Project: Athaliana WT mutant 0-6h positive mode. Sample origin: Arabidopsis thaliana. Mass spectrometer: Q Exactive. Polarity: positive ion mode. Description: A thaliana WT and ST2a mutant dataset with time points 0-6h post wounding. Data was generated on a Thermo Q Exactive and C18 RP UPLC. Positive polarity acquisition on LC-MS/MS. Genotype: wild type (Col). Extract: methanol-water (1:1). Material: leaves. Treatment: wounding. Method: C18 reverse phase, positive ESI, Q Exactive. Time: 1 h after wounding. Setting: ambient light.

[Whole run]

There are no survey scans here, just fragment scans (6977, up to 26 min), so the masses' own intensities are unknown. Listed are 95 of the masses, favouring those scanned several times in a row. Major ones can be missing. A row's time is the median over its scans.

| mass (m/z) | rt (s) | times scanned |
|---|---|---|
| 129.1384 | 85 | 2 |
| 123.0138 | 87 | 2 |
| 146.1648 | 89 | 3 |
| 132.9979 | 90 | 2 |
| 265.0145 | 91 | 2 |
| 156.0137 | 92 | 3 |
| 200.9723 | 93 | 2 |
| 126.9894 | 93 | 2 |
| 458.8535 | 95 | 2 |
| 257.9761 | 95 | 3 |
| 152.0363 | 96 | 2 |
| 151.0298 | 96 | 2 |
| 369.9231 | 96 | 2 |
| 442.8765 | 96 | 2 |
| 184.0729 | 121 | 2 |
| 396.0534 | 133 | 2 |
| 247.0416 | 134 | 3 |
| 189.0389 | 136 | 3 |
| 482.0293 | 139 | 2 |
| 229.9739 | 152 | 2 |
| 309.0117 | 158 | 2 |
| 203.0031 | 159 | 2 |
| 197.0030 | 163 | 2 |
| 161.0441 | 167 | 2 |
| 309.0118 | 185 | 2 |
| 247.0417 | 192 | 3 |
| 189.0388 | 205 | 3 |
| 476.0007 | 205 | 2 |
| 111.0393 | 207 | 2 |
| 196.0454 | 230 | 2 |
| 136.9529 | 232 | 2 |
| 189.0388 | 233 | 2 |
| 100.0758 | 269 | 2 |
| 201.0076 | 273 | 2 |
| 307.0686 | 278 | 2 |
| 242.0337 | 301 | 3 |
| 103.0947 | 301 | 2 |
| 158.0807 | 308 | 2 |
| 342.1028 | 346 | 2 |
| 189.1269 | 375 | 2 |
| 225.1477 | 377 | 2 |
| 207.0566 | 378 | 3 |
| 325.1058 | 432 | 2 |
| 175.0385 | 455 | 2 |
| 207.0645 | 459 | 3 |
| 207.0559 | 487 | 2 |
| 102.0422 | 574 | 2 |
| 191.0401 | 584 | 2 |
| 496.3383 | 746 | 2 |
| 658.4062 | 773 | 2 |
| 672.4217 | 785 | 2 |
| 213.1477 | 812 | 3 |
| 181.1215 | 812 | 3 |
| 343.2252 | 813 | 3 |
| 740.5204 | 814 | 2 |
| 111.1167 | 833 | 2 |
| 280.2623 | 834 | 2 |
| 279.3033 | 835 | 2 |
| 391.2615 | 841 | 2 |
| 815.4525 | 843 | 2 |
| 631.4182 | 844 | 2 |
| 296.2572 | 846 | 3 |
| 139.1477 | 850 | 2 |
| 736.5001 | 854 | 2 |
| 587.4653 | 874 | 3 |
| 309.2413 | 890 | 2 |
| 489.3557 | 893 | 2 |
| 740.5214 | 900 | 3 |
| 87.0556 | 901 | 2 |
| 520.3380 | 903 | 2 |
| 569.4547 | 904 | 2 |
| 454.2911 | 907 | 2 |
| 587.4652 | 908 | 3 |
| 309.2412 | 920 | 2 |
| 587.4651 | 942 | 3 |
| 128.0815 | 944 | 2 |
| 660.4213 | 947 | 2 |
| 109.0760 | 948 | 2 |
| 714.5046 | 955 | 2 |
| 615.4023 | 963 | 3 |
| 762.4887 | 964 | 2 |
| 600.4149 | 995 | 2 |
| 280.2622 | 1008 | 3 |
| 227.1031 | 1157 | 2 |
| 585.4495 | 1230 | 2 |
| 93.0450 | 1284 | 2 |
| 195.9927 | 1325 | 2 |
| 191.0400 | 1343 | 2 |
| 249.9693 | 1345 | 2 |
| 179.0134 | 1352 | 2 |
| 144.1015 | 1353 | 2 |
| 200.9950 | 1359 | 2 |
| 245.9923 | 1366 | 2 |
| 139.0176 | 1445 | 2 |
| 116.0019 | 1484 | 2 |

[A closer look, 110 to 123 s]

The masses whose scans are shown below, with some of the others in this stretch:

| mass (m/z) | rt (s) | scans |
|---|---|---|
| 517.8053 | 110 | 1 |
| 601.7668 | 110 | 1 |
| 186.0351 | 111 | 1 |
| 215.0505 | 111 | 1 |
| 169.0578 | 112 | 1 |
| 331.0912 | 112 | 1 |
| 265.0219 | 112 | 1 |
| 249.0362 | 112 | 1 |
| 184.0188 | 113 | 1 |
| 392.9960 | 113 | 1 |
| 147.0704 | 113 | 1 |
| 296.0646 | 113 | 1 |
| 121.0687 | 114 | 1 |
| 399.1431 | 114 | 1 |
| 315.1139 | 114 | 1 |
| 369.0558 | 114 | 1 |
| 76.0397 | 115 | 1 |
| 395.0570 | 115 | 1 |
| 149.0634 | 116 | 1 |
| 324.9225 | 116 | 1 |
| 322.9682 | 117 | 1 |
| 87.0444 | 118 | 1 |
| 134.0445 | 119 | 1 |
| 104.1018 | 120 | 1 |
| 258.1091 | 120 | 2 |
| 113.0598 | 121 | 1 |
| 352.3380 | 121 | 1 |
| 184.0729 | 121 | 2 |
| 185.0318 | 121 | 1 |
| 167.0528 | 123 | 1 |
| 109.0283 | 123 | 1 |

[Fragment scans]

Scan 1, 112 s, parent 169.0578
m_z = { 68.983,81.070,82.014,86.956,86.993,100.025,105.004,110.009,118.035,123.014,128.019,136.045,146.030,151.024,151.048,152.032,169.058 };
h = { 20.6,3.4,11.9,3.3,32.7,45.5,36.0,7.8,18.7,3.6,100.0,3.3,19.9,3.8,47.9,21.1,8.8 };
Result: [M+Na]+ of C5H10N2O3; a weak lead is Glutamine, NC(=O)CCC(N)C(=O)O or something close to it. Estimated probability 0.60.
Chance of each structure for C5H10N2O3 [M+Na]+:
- Glutamine, NC(=O)CCC(N)C(=O)O (0.29)
- Isoglutamine, NC(=O)C(N)CCC(=O)O (0.04)
- not listed (0.67)
Annotated peaks:
- 151.048 = C5H8N2NaO2+
- 152.032 = C5H7NNaO3+
- 169.058 = C5H10N2NaO3+ (precursor)

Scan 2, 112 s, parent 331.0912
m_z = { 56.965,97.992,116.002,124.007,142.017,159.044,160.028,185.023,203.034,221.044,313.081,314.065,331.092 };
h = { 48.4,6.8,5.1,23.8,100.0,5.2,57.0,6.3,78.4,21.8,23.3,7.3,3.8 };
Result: Reads as calcium adduct ion (CaC10H19N4O6+). Estimated probability 0.59.

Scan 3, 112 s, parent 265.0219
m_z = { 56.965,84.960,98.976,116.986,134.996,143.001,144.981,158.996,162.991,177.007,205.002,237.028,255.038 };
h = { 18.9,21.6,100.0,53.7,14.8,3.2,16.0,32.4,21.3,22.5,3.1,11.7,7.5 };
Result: Reads as calcium adduct ion (CaC7H13O8+). Estimated probability 0.92.

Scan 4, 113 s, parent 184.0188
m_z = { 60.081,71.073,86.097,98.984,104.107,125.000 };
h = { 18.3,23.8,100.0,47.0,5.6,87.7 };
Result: The ion is C6H11KNOS+. Another ion of the same compound would help confirm this. Much of the strong signal is not assigned to this ion.

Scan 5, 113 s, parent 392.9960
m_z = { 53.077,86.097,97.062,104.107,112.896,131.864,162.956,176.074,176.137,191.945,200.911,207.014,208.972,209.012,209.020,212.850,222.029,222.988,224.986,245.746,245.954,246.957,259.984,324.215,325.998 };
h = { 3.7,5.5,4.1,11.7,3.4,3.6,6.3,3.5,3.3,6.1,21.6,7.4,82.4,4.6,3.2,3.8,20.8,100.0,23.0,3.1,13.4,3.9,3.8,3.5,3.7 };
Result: Reads as inorganic or metal-containing ion. Estimated probability 0.80.

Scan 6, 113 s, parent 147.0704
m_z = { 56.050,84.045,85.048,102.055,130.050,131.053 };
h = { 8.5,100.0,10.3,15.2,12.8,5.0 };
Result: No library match. No formula scored well. By mass alone: 56.050 C3H6N+.

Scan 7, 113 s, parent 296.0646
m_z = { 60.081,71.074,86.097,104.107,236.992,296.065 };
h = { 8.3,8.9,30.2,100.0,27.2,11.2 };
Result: Tentatively Glycero-3-phosphocholine, C[N+](C)(C)CCOP(=O)([O-])OCC(O)CO (C8H20NO6P, [M+K]+). Estimated probability 0.63.
Chance of each structure for C8H20NO6P [M+K]+:
- Glycero-3-phosphocholine, C[N+](C)(C)CCOP(=O)([O-])OCC(O)CO (0.63)
- not listed (0.37)
Annotated peaks:
- 60.081 = C3H10N+
- 86.097 = C5H12N+
- 104.107 = C5H14NO+
- 236.992 = C5H11KO6P+
- 296.065 = C8H20KNO6P+ (precursor)

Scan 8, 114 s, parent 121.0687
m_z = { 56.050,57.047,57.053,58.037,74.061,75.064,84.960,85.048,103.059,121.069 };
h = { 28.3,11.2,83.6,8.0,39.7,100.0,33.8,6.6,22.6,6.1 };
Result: The ion is C4H10NO3+. The selected precursor is its M+1 isotope peak.

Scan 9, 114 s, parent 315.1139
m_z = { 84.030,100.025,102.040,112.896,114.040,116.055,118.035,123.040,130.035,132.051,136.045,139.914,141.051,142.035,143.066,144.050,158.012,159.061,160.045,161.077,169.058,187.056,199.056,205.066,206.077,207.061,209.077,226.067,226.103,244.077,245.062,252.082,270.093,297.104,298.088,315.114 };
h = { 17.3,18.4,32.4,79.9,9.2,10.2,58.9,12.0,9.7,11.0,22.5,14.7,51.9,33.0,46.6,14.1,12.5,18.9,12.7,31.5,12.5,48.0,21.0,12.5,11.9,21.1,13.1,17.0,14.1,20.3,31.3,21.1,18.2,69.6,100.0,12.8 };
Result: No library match. No formula scored well. Mass differences fit H2O to 297.104, C6H10O4 to 169.058.

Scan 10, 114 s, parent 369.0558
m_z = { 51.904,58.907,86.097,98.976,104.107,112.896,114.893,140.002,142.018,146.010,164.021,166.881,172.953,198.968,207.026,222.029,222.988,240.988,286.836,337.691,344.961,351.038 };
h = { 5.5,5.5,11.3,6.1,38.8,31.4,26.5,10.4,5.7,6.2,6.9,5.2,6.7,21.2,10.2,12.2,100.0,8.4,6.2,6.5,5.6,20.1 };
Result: Reads as inorganic or metal-containing ion. Estimated probability 0.80.

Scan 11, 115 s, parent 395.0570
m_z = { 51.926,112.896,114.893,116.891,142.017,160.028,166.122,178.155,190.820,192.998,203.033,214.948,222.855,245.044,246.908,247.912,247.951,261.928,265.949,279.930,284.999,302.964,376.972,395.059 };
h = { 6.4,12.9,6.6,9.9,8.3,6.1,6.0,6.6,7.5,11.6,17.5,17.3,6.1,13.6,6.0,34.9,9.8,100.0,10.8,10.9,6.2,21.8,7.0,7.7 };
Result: Reads as inorganic or metal-containing ion. Estimated probability 0.80.

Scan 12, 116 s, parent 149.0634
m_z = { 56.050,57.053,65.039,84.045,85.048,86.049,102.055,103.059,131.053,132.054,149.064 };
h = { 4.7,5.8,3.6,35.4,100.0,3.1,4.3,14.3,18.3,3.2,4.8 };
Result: The ion is C5H10NO4+. The selected precursor is its M+1 isotope peak.

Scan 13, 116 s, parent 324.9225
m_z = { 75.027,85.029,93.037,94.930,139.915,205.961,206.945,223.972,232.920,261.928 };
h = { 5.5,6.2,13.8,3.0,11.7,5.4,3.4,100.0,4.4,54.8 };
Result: Reads as inorganic or metal-containing ion. Estimated probability 0.80.

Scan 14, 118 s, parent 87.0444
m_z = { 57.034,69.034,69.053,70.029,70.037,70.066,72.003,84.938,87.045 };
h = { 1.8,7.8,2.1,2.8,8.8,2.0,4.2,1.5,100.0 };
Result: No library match. No formula scored well. Mass differences fit H2O to 69.034, CH2O to 57.034. By mass alone: 69.034 C4H5O+, 57.034 C3H5O+.

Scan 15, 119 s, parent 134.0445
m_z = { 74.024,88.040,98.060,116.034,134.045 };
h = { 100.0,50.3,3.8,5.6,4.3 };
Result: Tentatively Aspartic acid, NC(CC(=O)O)C(=O)O (C4H7NO4, [M+H]+). Estimated probability 0.63.
Chance of each structure for C4H7NO4 [M+H]+:
- Aspartic acid, NC(CC(=O)O)C(=O)O (0.63)
- not listed (0.37)
Annotated peaks:
- 74.024 = C2H4NO2+
- 88.040 = C3H6NO2+
- 116.034 = C4H6NO3+
- 134.045 = C4H8NO4+ (precursor)

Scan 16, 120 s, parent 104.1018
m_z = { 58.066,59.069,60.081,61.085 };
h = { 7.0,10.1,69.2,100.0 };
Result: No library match. No formula scored well.

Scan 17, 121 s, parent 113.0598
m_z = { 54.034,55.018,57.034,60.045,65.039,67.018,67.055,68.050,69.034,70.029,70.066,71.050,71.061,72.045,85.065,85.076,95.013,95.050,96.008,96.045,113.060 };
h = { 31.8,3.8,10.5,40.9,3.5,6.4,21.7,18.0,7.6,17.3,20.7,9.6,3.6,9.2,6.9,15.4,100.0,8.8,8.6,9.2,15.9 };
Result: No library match. No formula scored well. Mass differences fit CH2O2 to 67.055. By mass alone: 95.050 C6H7O+, 85.065 C5H9O+, 72.045 C3H6NO+, 71.050 C4H7O+, 70.029 C3H4NO+, 69.034 C4H5O+, 68.050 C4H6N+, 67.055 C5H7+, 67.018 C4H3O+, 57.034 C3H5O+, 54.034 C3H4N+.

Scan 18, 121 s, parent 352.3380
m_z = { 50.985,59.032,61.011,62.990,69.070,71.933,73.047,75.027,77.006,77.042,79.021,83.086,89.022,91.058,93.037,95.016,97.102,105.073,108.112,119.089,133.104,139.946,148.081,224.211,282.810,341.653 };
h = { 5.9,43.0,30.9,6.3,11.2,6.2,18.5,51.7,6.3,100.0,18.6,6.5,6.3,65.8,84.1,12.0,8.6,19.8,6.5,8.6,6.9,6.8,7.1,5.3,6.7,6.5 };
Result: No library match. No formula scored well. By mass alone: 97.102 C7H13+, 83.086 C6H11+, 69.070 C5H9+.

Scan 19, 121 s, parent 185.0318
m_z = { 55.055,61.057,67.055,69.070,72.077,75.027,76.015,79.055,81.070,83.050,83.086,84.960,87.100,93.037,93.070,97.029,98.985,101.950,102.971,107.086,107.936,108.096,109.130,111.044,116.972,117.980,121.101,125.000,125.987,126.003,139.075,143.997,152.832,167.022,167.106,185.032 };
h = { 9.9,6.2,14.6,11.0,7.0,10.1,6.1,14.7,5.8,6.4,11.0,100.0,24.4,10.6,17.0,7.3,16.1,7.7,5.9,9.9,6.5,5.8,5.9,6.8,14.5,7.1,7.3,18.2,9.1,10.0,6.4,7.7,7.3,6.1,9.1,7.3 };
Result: Tentative composition C5H10KN2O3+. Another ion of the same compound would help confirm this. Much of the strong signal is not assigned to this ion.

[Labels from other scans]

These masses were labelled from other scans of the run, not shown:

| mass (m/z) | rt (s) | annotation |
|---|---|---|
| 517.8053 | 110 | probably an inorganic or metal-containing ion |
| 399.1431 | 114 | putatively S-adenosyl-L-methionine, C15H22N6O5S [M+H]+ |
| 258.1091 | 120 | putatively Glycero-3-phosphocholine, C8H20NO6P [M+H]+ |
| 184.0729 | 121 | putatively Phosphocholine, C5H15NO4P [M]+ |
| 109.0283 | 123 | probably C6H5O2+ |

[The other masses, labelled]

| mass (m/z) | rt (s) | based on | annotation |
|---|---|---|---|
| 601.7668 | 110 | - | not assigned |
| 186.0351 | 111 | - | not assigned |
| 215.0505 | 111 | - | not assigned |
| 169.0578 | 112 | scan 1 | tentatively Glutamine or an isomer, C5H10N2O3 [M+Na]+ |
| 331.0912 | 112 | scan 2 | probably a calcium adduct ion |
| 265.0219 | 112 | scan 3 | probably a calcium adduct ion |
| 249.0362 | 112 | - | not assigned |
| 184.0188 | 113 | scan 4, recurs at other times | probably C6H11KNOS+ (the spectrum may be mixed) (perhaps background, or a peak's tail) |
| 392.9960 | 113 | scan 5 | probably an inorganic or metal-containing ion |
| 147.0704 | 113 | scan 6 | not assigned |
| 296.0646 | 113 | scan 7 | tentatively Glycero-3-phosphocholine, C8H20NO6P [M+K]+ |
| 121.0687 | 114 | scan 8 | perhaps an isotope peak of C4H10NO3+ |
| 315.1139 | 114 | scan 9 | not assigned |
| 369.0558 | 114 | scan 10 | probably an inorganic or metal-containing ion |
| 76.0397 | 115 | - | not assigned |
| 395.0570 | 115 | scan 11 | probably an inorganic or metal-containing ion |
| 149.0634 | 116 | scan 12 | perhaps an isotope peak of C5H10NO4+ |
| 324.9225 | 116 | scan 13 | probably an inorganic or metal-containing ion |
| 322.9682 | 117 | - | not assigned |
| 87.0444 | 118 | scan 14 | not assigned |
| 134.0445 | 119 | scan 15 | tentatively Aspartic acid, C4H7NO4 [M+H]+ |
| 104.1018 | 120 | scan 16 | not assigned |
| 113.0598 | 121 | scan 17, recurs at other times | not assigned (perhaps background, or a peak's tail) |
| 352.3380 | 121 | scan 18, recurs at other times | not assigned (perhaps background, or a peak's tail) |
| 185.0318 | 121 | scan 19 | tentatively C5H10KN2O3+ (the spectrum may be mixed) |
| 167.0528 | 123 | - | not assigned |